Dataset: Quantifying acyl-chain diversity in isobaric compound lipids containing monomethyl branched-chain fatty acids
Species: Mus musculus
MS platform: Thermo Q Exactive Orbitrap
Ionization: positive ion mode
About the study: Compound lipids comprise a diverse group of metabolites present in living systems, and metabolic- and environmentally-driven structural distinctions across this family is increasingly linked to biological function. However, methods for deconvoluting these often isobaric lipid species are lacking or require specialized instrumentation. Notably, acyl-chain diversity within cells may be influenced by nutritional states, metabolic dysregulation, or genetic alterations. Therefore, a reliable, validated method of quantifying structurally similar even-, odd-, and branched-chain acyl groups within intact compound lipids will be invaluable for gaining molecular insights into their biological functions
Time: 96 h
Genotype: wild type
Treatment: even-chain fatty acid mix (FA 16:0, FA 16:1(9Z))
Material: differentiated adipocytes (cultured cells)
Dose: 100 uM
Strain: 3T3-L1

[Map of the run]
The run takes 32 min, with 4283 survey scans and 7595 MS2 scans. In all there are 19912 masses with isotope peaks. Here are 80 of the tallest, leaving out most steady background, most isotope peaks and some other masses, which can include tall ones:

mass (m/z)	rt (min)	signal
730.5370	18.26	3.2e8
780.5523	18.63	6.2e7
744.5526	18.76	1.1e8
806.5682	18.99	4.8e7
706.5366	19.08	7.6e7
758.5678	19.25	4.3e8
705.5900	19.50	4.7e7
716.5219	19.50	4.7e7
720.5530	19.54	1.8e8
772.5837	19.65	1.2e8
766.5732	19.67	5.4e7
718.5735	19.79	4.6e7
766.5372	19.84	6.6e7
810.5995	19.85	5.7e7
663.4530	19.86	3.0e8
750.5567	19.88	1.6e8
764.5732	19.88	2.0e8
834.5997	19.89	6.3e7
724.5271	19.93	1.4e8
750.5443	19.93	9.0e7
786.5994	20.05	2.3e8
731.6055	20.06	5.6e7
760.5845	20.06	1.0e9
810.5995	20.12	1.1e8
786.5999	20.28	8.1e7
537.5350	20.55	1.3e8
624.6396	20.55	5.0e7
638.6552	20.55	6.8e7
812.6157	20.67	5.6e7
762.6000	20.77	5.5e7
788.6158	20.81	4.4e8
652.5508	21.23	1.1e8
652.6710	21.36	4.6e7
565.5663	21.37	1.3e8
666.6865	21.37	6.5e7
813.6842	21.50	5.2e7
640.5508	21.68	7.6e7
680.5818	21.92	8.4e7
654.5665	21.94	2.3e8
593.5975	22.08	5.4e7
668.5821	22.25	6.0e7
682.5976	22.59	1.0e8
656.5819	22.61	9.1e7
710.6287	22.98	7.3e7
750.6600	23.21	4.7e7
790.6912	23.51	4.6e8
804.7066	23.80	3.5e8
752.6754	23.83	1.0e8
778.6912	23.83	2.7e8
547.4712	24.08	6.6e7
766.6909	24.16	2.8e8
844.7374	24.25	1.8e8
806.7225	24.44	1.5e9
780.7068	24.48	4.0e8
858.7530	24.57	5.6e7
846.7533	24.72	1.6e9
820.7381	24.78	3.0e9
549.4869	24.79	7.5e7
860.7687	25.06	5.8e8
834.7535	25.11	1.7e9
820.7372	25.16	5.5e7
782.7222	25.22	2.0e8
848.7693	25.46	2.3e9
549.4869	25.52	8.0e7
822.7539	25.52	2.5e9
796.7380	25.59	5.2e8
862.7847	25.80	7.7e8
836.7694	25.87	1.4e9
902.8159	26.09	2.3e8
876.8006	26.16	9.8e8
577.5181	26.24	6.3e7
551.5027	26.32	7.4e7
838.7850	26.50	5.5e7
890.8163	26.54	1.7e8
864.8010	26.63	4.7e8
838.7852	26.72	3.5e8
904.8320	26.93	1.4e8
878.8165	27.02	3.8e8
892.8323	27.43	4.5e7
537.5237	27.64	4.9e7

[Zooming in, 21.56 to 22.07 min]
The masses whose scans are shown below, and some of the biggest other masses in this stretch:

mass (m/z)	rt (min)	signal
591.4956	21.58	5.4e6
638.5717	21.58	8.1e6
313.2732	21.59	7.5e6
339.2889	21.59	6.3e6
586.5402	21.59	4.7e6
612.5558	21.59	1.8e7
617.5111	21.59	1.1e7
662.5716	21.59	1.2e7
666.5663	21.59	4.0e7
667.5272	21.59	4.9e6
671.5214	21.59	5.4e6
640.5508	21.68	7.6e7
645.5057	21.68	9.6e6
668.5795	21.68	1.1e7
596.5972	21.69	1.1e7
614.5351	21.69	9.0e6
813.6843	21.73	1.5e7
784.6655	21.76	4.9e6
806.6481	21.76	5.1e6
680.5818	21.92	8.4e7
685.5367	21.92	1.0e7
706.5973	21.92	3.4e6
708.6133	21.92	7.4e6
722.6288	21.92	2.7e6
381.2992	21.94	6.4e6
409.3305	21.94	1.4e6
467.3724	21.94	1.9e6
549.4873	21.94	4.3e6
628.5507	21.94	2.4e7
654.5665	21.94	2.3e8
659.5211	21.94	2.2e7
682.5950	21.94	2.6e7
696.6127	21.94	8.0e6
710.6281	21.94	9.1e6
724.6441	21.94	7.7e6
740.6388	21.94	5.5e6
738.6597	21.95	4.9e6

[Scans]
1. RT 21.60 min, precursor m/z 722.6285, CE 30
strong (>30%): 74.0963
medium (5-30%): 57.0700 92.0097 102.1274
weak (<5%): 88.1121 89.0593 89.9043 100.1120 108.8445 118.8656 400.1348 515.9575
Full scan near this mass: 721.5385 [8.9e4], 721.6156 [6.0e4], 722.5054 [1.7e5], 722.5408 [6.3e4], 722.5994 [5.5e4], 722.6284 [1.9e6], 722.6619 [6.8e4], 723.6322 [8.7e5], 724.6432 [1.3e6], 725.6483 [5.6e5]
Ion formula probably C44H84NO6+. This ion alone may not settle the call. Estimated probability 0.72.
Peak assignments: m/z 57.0700 C4H9+; m/z 74.0963 C4H12N+; m/z 102.1274 C6H16N+

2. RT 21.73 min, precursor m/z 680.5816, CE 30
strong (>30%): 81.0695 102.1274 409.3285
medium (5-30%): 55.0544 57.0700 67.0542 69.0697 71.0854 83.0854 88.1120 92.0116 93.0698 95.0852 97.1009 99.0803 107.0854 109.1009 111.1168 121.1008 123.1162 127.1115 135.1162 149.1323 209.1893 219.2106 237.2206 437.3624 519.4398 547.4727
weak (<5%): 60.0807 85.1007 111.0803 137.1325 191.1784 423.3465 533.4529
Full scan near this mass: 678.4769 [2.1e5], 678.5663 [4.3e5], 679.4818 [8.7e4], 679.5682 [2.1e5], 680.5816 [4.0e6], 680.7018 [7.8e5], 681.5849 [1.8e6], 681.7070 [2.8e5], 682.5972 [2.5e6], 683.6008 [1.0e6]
The ion is C41H78NO6+. Estimated probability 1.00.
Peak assignments: m/z 55.0544 C4H7+; m/z 57.0700 C4H9+; m/z 67.0542 C5H7+; m/z 69.0697 C5H9+; m/z 71.0854 C5H11+; m/z 81.0695 C6H9+; m/z 83.0854 C6H11+; m/z 85.1007 C6H13+; m/z 93.0698 C7H9+; m/z 95.0852 C7H11+; m/z 97.1009 C7H13+; m/z 99.0803 C6H11O+; m/z 107.0854 C8H11+; m/z 109.1009 C8H13+; m/z 111.1168 C8H15+; m/z 121.1008 C9H13+; m/z 123.1162 C9H15+; m/z 127.1115 C8H15O+; m/z 135.1162 C10H15+; m/z 137.1325 C10H17+; m/z 149.1323 C11H17+; m/z 209.1893 C14H25O+; m/z 219.2106 C16H27+; m/z 237.2206 C16H29O+; m/z 437.3624 C27H49O4+; m/z 519.4398 C33H59O4+; m/z 547.4727 C38H61NO+•

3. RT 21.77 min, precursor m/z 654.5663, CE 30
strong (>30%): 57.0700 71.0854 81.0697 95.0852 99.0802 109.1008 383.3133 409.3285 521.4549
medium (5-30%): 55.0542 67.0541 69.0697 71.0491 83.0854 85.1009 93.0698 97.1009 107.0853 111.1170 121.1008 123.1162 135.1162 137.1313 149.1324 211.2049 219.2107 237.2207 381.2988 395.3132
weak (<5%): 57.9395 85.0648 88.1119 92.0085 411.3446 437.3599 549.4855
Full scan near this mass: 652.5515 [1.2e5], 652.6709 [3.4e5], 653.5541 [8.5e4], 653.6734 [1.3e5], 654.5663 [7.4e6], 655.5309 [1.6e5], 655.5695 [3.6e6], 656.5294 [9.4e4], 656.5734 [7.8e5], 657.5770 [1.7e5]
Lipid: TG 36:1 (C39H72O6, [M+NH4]+). Sum composition; the individual chains are not resolved.
Peak assignments: m/z 55.0542 C4H7+; m/z 57.0700 C4H9+; m/z 67.0541 C5H7+; m/z 69.0697 C5H9+; m/z 71.0491 C4H7O+; m/z 71.0854 C5H11+; m/z 81.0697 C6H9+; m/z 83.0854 C6H11+; m/z 85.1009 C6H13+; m/z 88.1119 C5H14N+; m/z 93.0698 C7H9+; m/z 95.0852 C7H11+; m/z 97.1009 C7H13+; m/z 99.0802 C6H11O+; m/z 107.0853 C8H11+; m/z 109.1008 C8H13+; m/z 111.1170 C8H15+; m/z 121.1008 C9H13+; m/z 123.1162 C9H15+; m/z 135.1162 C10H15+; m/z 137.1313 C10H17+; m/z 149.1324 C11H17+; m/z 211.2049 C14H27O+; m/z 219.2107 C16H27+; m/z 237.2207 C16H29O+; m/z 381.2988 C23H41O4+; m/z 383.3133 C23H43O4+; m/z 395.3132 C24H43O4+; m/z 411.3446 C25H47O4+; m/z 521.4549 C33H61O4+

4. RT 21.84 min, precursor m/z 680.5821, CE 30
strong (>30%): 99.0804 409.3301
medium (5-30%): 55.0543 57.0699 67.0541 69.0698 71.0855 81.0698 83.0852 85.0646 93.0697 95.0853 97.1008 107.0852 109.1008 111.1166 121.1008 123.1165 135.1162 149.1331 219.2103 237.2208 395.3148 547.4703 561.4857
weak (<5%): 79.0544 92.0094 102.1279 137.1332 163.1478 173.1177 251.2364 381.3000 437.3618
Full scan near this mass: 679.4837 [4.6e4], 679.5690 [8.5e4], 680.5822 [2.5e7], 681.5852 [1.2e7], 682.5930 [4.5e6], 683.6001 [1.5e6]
Lipid: TG 38:2 (C41H74O6, [M+NH4]+).
Peak assignments: m/z 55.0543 C4H7+; m/z 57.0699 C4H9+; m/z 67.0541 C5H7+; m/z 69.0698 C5H9+; m/z 71.0855 C5H11+; m/z 81.0698 C6H9+; m/z 83.0852 C6H11+; m/z 85.0646 C5H9O+; m/z 93.0697 C7H9+; m/z 95.0853 C7H11+; m/z 97.1008 C7H13+; m/z 99.0804 C6H11O+; m/z 107.0852 C8H11+; m/z 109.1008 C8H13+; m/z 111.1166 C8H15+; m/z 121.1008 C9H13+; m/z 123.1165 C9H15+; m/z 135.1162 C10H15+; m/z 219.2103 C16H27+; m/z 237.2208 C16H29O+; m/z 395.3148 C24H43O4+; m/z 409.3301 C25H45O4+; m/z 547.4703 C35H63O4+; m/z 561.4857 C36H65O4+

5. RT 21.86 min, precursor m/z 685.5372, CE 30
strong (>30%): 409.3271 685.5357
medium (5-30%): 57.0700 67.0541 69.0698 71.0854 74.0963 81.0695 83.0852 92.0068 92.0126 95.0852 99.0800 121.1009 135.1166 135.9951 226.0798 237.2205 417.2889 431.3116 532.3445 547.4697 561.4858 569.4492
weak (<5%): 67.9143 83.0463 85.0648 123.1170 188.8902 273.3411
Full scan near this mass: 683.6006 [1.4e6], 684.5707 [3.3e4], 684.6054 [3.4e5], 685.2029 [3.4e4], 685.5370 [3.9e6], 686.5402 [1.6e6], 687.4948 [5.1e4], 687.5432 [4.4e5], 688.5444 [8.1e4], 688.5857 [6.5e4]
Comes out with scan 4, and together they fit one molecule, C41H74O6, as [M+NH4]+ there and [M+Na]+ here. The ion is then C41H74NaO6+.
Peak assignments: m/z 57.0700 C4H9+; m/z 67.0541 C5H7+; m/z 69.0698 C5H9+; m/z 71.0854 C5H11+; m/z 81.0695 C6H9+; m/z 83.0463 C3H8NaO+; m/z 83.0852 C6H11+; m/z 85.0648 C5H9O+; m/z 95.0852 C7H11+; m/z 99.0800 C6H11O+; m/z 121.1009 C9H13+; m/z 123.1170 C9H15+; m/z 135.1166 C10H15+; m/z 237.2205 C16H29O+; m/z 409.3271 C23H46NaO4+; m/z 431.3116 C25H44NaO4+; m/z 685.5357 C41H74NaO6+ (precursor)

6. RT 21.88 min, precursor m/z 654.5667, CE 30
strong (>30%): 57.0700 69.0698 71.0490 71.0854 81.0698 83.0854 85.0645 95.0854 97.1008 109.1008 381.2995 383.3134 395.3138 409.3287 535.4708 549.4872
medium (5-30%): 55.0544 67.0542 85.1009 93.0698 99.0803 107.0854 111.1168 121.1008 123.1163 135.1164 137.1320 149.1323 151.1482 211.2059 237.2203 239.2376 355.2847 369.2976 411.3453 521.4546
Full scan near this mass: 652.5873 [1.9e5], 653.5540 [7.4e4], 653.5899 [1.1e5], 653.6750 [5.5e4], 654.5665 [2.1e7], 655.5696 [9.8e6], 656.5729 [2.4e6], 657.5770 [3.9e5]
The ion is C39H76NO6+. Estimated probability 0.98.
Peak assignments: m/z 55.0544 C4H7+; m/z 57.0700 C4H9+; m/z 67.0542 C5H7+; m/z 69.0698 C5H9+; m/z 71.0490 C4H7O+; m/z 71.0854 C5H11+; m/z 81.0698 C6H9+; m/z 83.0854 C6H11+; m/z 85.0645 C5H9O+; m/z 85.1009 C6H13+; m/z 93.0698 C7H9+; m/z 95.0854 C7H11+; m/z 97.1008 C7H13+; m/z 99.0803 C6H11O+; m/z 107.0854 C8H11+; m/z 109.1008 C8H13+; m/z 111.1168 C8H15+; m/z 121.1008 C9H13+; m/z 123.1163 C9H15+; m/z 135.1164 C10H15+; m/z 137.1320 C10H17+; m/z 149.1323 C11H17+; m/z 151.1482 C11H19+; m/z 211.2059 C14H27O+; m/z 237.2203 C16H29O+; m/z 355.2847 C24H37NO+•; m/z 369.2976 C22H41O4+; m/z 381.2995 C23H41O4+; m/z 383.3134 C23H43O4+; m/z 395.3138 C24H43O4+; m/z 409.3287 C25H45O4+; m/z 411.3453 C25H47O4+; m/z 521.4546 C33H61O4+; m/z 535.4708 C34H63O4+; m/z 549.4872 C35H65O4+

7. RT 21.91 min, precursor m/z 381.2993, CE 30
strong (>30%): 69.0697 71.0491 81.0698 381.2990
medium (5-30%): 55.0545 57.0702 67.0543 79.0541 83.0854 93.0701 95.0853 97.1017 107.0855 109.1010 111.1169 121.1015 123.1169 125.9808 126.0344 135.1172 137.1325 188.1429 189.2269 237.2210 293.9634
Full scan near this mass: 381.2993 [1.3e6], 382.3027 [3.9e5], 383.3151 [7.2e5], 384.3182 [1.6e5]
Comes out with scan 6, which has this ion among its fragments, so it may be a piece broken off in the ion source. Without that clue: The ion is C23H41O4+. May be an in-source fragment. Estimated probability 0.99.
Peak assignments: m/z 55.0545 C4H7+; m/z 57.0702 C4H9+; m/z 67.0543 C5H7+; m/z 69.0697 C5H9+; m/z 71.0491 C4H7O+; m/z 79.0541 C6H7+; m/z 81.0698 C6H9+; m/z 83.0854 C6H11+; m/z 93.0701 C7H9+; m/z 95.0853 C7H11+; m/z 97.1017 C7H13+; m/z 107.0855 C8H11+; m/z 109.1010 C8H13+; m/z 111.1169 C8H15+; m/z 121.1015 C9H13+; m/z 123.1169 C9H15+; m/z 135.1172 C10H15+; m/z 137.1325 C10H17+; m/z 237.2210 C16H29O+; m/z 381.2990 C23H41O4+ (precursor)

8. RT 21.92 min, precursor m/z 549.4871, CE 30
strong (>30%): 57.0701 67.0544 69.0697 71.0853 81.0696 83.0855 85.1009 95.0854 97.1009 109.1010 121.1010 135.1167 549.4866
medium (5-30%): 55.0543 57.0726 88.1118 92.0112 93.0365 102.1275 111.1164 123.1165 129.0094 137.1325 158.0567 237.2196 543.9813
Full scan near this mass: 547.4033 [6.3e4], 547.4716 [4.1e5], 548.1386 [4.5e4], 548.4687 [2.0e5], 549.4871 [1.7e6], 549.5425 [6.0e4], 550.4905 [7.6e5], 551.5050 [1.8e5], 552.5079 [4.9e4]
The ion is C35H65O4+. Estimated probability 1.00.
Peak assignments: m/z 55.0543 C4H7+; m/z 57.0701 C4H9+; m/z 67.0544 C5H7+; m/z 69.0697 C5H9+; m/z 71.0853 C5H11+; m/z 81.0696 C6H9+; m/z 83.0855 C6H11+; m/z 85.1009 C6H13+; m/z 95.0854 C7H11+; m/z 97.1009 C7H13+; m/z 109.1010 C8H13+; m/z 111.1164 C8H15+; m/z 121.1010 C9H13+; m/z 123.1165 C9H15+; m/z 135.1167 C10H15+; m/z 137.1325 C10H17+; m/z 549.4866 C35H65O4+ (precursor)

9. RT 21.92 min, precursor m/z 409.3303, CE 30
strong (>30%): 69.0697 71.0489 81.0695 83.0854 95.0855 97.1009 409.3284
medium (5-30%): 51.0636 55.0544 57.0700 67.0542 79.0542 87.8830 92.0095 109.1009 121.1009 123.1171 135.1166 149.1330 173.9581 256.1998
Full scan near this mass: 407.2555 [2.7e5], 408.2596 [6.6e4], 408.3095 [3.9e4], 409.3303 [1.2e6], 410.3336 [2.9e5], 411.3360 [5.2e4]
Comes out with scan 4, which has this ion among its fragments, so it may be a piece broken off in the ion source. Going by this scan only: The ion is C25H45O4+. May be an in-source fragment. Estimated probability 0.98.
Peak assignments: m/z 55.0544 C4H7+; m/z 57.0700 C4H9+; m/z 67.0542 C5H7+; m/z 69.0697 C5H9+; m/z 71.0489 C4H7O+; m/z 79.0542 C6H7+; m/z 81.0695 C6H9+; m/z 83.0854 C6H11+; m/z 95.0855 C7H11+; m/z 97.1009 C7H13+; m/z 109.1009 C8H13+; m/z 121.1009 C9H13+; m/z 123.1171 C9H15+; m/z 135.1166 C10H15+; m/z 149.1330 C11H17+; m/z 409.3284 C25H45O4+ (precursor)

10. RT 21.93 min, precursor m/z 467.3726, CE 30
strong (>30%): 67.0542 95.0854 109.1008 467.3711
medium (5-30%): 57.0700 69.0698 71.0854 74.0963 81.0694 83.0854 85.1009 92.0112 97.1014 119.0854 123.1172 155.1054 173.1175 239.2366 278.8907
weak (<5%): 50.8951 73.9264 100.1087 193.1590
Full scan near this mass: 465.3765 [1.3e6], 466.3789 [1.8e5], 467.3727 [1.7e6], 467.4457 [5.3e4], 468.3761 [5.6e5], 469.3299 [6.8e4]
Ion formula probably C28H51O5+. Estimated probability 0.81.
Peak assignments: m/z 57.0700 C4H9+; m/z 67.0542 C5H7+; m/z 69.0698 C5H9+; m/z 71.0854 C5H11+; m/z 81.0694 C6H9+; m/z 83.0854 C6H11+; m/z 85.1009 C6H13+; m/z 95.0854 C7H11+; m/z 97.1014 C7H13+; m/z 109.1008 C8H13+; m/z 119.0854 C9H11+; m/z 123.1172 C9H15+; m/z 155.1054 C9H15O2+; m/z 173.1175 C9H17O3+; m/z 193.1590 C13H21O+; m/z 239.2366 C16H31O+; m/z 467.3711 C28H51O5+ (precursor)

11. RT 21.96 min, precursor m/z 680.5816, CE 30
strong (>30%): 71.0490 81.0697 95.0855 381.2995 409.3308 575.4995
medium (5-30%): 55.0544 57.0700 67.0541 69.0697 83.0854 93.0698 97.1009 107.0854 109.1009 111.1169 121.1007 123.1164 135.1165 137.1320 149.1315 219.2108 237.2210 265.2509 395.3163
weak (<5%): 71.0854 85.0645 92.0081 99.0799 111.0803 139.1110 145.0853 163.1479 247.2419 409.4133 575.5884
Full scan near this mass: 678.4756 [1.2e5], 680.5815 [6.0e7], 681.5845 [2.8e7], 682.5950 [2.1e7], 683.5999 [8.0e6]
Ion formula probably C41H78NO6+.
Peak assignments: m/z 55.0544 C4H7+; m/z 57.0700 C4H9+; m/z 67.0541 C5H7+; m/z 69.0697 C5H9+; m/z 71.0490 C4H7O+; m/z 71.0854 C5H11+; m/z 81.0697 C6H9+; m/z 83.0854 C6H11+; m/z 85.0645 C5H9O+; m/z 93.0698 C7H9+; m/z 95.0855 C7H11+; m/z 97.1009 C7H13+; m/z 107.0854 C8H11+; m/z 109.1009 C8H13+; m/z 111.1169 C8H15+; m/z 121.1007 C9H13+; m/z 123.1164 C9H15+; m/z 135.1165 C10H15+; m/z 137.1320 C10H17+; m/z 145.0853 C7H13O3+; m/z 149.1315 C11H17+; m/z 163.1479 C12H19+; m/z 219.2108 C16H27+; m/z 237.2210 C16H29O+; m/z 247.2419 C18H31+; m/z 265.2509 C18H33O+; m/z 381.2995 C23H41O4+; m/z 409.3308 C25H45O4+

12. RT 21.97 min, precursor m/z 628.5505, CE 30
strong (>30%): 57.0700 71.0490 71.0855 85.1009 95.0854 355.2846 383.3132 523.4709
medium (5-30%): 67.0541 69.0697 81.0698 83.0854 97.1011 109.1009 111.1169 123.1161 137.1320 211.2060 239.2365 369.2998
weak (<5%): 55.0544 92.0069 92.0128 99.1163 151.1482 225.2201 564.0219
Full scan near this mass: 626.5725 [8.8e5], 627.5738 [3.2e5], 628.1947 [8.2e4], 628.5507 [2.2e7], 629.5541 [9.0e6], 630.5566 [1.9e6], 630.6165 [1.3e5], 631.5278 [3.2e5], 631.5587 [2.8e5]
C37H74NO6+; most likely C37H70O6 as [M+NH4]+. No structure assigned. Estimated probability 0.99. Class: Glycerolipids.
Peak assignments: m/z 57.0700 C4H9+; m/z 67.0541 C5H7+; m/z 69.0697 C5H9+; m/z 71.0490 C4H7O+; m/z 71.0855 C5H11+; m/z 81.0698 C6H9+; m/z 83.0854 C6H11+; m/z 85.1009 C6H13+; m/z 95.0854 C7H11+; m/z 97.1011 C7H13+; m/z 109.1009 C8H13+; m/z 111.1169 C8H15+; m/z 123.1161 C9H15+; m/z 137.1320 C10H17+; m/z 211.2060 C14H27O+; m/z 239.2365 C16H31O+; m/z 355.2846 C21H39O4+; m/z 369.2998 C22H41O4+; m/z 383.3132 C23H43O4+; m/z 523.4709 C33H63O4+

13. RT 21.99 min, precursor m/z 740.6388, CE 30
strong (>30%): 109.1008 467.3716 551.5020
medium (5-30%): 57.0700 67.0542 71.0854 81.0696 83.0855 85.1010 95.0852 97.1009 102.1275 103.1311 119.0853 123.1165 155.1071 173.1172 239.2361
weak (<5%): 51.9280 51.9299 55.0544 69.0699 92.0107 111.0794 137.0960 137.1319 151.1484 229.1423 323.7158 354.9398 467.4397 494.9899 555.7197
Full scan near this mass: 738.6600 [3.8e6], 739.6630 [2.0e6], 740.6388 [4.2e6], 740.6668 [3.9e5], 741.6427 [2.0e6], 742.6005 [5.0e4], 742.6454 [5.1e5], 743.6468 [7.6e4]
The ion is C44H86NO7+. Estimated probability 0.98. Class: Glycerolipids.
Peak assignments: m/z 57.0700 C4H9+; m/z 67.0542 C5H7+; m/z 69.0699 C5H9+; m/z 71.0854 C5H11+; m/z 81.0696 C6H9+; m/z 83.0855 C6H11+; m/z 85.1010 C6H13+; m/z 95.0852 C7H11+; m/z 97.1009 C7H13+; m/z 109.1008 C8H13+; m/z 119.0853 C9H11+; m/z 123.1165 C9H15+; m/z 137.0960 C9H13O+; m/z 155.1071 C9H15O2+; m/z 173.1172 C9H17O3+; m/z 239.2361 C16H31O+; m/z 467.3716 C28H51O5+; m/z 551.5020 C35H67O4+

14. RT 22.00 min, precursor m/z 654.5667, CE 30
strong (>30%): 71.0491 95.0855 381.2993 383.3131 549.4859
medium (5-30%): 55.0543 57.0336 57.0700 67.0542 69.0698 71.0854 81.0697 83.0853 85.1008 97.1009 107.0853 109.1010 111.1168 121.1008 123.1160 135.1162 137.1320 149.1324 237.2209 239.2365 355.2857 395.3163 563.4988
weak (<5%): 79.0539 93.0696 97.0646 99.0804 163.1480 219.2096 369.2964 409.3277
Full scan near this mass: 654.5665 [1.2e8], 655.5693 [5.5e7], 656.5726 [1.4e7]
C39H76NO6+; most likely C39H72O6 as [M+NH4]+. No structure assigned. Estimated probability 0.98.
Peak assignments: m/z 55.0543 C4H7+; m/z 57.0336 C3H5O+; m/z 57.0700 C4H9+; m/z 67.0542 C5H7+; m/z 69.0698 C5H9+; m/z 71.0491 C4H7O+; m/z 71.0854 C5H11+; m/z 81.0697 C6H9+; m/z 83.0853 C6H11+; m/z 85.1008 C6H13+; m/z 95.0855 C7H11+; m/z 97.1009 C7H13+; m/z 107.0853 C8H11+; m/z 109.1010 C8H13+; m/z 111.1168 C8H15+; m/z 121.1008 C9H13+; m/z 123.1160 C9H15+; m/z 135.1162 C10H15+; m/z 137.1320 C10H17+; m/z 149.1324 C11H17+; m/z 219.2096 C16H27+; m/z 237.2209 C16H29O+; m/z 239.2365 C16H31O+; m/z 355.2857 C24H37NO+•; m/z 381.2993 C23H41O4+; m/z 383.3131 C23H43O4+; m/z 549.4859 C35H65O4+

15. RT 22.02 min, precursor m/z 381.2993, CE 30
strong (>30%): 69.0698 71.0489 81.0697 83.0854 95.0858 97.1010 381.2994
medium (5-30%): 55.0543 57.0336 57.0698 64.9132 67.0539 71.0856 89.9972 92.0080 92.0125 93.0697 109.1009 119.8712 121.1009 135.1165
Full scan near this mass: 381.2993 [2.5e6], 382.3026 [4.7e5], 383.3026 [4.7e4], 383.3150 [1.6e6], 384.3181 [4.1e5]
Elutes with scan 14, whose fragments include this mass, so it may be a piece broken off in the ion source. Going by this scan only: The ion is C23H41O4+. May be an in-source fragment. Estimated probability 0.99.
Peak assignments: m/z 55.0543 C4H7+; m/z 57.0336 C3H5O+; m/z 57.0698 C4H9+; m/z 67.0539 C5H7+; m/z 69.0698 C5H9+; m/z 71.0489 C4H7O+; m/z 71.0856 C5H11+; m/z 81.0697 C6H9+; m/z 83.0854 C6H11+; m/z 93.0697 C7H9+; m/z 95.0858 C7H11+; m/z 97.1010 C7H13+; m/z 109.1009 C8H13+; m/z 121.1009 C9H13+; m/z 135.1165 C10H15+; m/z 381.2994 C23H41O4+ (precursor)

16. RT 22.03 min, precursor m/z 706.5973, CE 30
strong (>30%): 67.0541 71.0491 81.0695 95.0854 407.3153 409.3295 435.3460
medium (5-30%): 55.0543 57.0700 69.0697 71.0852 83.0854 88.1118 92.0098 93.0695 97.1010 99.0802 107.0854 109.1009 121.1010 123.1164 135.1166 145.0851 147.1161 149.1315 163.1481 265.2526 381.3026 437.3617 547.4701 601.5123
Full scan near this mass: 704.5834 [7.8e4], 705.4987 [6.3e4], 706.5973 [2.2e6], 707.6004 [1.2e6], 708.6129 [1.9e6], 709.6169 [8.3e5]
The ion is C43H80NO6+. Estimated probability 0.94. Class: Glycerolipids.
Peak assignments: m/z 55.0543 C4H7+; m/z 57.0700 C4H9+; m/z 67.0541 C5H7+; m/z 69.0697 C5H9+; m/z 71.0491 C4H7O+; m/z 71.0852 C5H11+; m/z 81.0695 C6H9+; m/z 83.0854 C6H11+; m/z 93.0695 C7H9+; m/z 95.0854 C7H11+; m/z 97.1010 C7H13+; m/z 99.0802 C6H11O+; m/z 107.0854 C8H11+; m/z 109.1009 C8H13+; m/z 121.1010 C9H13+; m/z 123.1164 C9H15+; m/z 135.1166 C10H15+; m/z 145.0851 C7H13O3+; m/z 147.1161 C11H15+; m/z 149.1315 C11H17+; m/z 163.1481 C12H19+; m/z 265.2526 C18H33O+; m/z 407.3153 C25H43O4+; m/z 409.3295 C25H45O4+; m/z 435.3460 C27H47O4+; m/z 437.3617 C27H49O4+; m/z 547.4701 C35H63O4+

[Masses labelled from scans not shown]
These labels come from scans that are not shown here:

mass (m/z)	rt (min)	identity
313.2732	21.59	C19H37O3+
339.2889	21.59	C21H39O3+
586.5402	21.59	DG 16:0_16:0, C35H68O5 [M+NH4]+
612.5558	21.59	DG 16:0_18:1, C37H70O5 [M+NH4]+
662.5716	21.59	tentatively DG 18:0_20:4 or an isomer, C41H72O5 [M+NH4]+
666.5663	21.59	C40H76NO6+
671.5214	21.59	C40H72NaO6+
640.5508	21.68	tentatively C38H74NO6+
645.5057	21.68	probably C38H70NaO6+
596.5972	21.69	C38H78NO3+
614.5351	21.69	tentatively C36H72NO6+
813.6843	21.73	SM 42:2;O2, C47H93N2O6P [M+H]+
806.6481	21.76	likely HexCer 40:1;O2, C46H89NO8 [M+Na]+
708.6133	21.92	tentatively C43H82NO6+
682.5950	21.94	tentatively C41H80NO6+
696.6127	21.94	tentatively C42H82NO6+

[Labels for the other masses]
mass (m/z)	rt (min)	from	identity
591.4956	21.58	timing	probably [M+Na]+ of the molecule that gives 586.5402 (DG 16:0_16:0)
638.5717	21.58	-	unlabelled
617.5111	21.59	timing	probably [M+Na]+ of the molecule that gives 612.5558 (DG 16:0_18:1)
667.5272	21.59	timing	probably [M+Na]+ of the molecule that gives 662.5716 (tentatively DG 18:0_20:4 or an isomer)
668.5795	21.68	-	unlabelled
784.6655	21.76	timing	probably [M+H]+ of the molecule that gives 806.6481 (likely HexCer 40:1;O2)
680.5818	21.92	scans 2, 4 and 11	TG 38:2, C41H74O6 [M+NH4]+
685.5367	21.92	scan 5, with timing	probably [M+Na]+ of the molecule that gives 680.5818 (TG 38:2)
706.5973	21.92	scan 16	C43H80NO6+
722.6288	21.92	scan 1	tentatively C44H84NO6+
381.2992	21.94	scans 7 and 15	C23H41O4+
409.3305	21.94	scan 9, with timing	C25H45O4+, probably an in-source fragment of the molecule that gives 706.5973 (C43H80NO6+)
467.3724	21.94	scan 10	tentatively C28H51O5+
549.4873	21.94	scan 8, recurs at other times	C35H65O4+ (perhaps background, or a peak's tail)
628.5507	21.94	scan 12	probably C37H70O6 [M+NH4]+
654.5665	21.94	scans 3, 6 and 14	TG 36:1, C39H72O6 [M+NH4]+
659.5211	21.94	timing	probably [M+Na]+ of the molecule that gives 654.5665 (TG 36:1)
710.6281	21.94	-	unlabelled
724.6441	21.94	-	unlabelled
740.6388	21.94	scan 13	C44H86NO7+
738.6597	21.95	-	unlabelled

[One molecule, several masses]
- At 21.59 min, 2 masses probably come from one molecule, DG 16:0_18:1 (C37H70O5): 612.5558 [M+NH4]+ and 617.5111 [M+Na]+.
- At 21.59 min, 2 masses probably come from one molecule, DG 16:0_16:0 (C35H68O5): 586.5402 [M+NH4]+ and 591.4956 [M+Na]+.
- At 21.59 min, 2 masses probably come from one molecule, tentatively DG 18:0_20:4 or an isomer (C41H72O5): 662.5716 [M+NH4]+ and 667.5272 [M+Na]+.
- At 21.76 min, 2 masses probably come from one molecule, likely HexCer 40:1;O2 (C46H89NO8): 806.6481 [M+Na]+ and 784.6655 [M+H]+.
- At 21.92 min, 2 masses probably come from one molecule, TG 38:2 (C41H74O6): 680.5818 [M+NH4]+ and 685.5367 [M+Na]+.
- At 21.94 min, 2 masses probably come from one molecule, TG 36:1 (C39H72O6): 654.5665 [M+NH4]+ and 659.5211 [M+Na]+.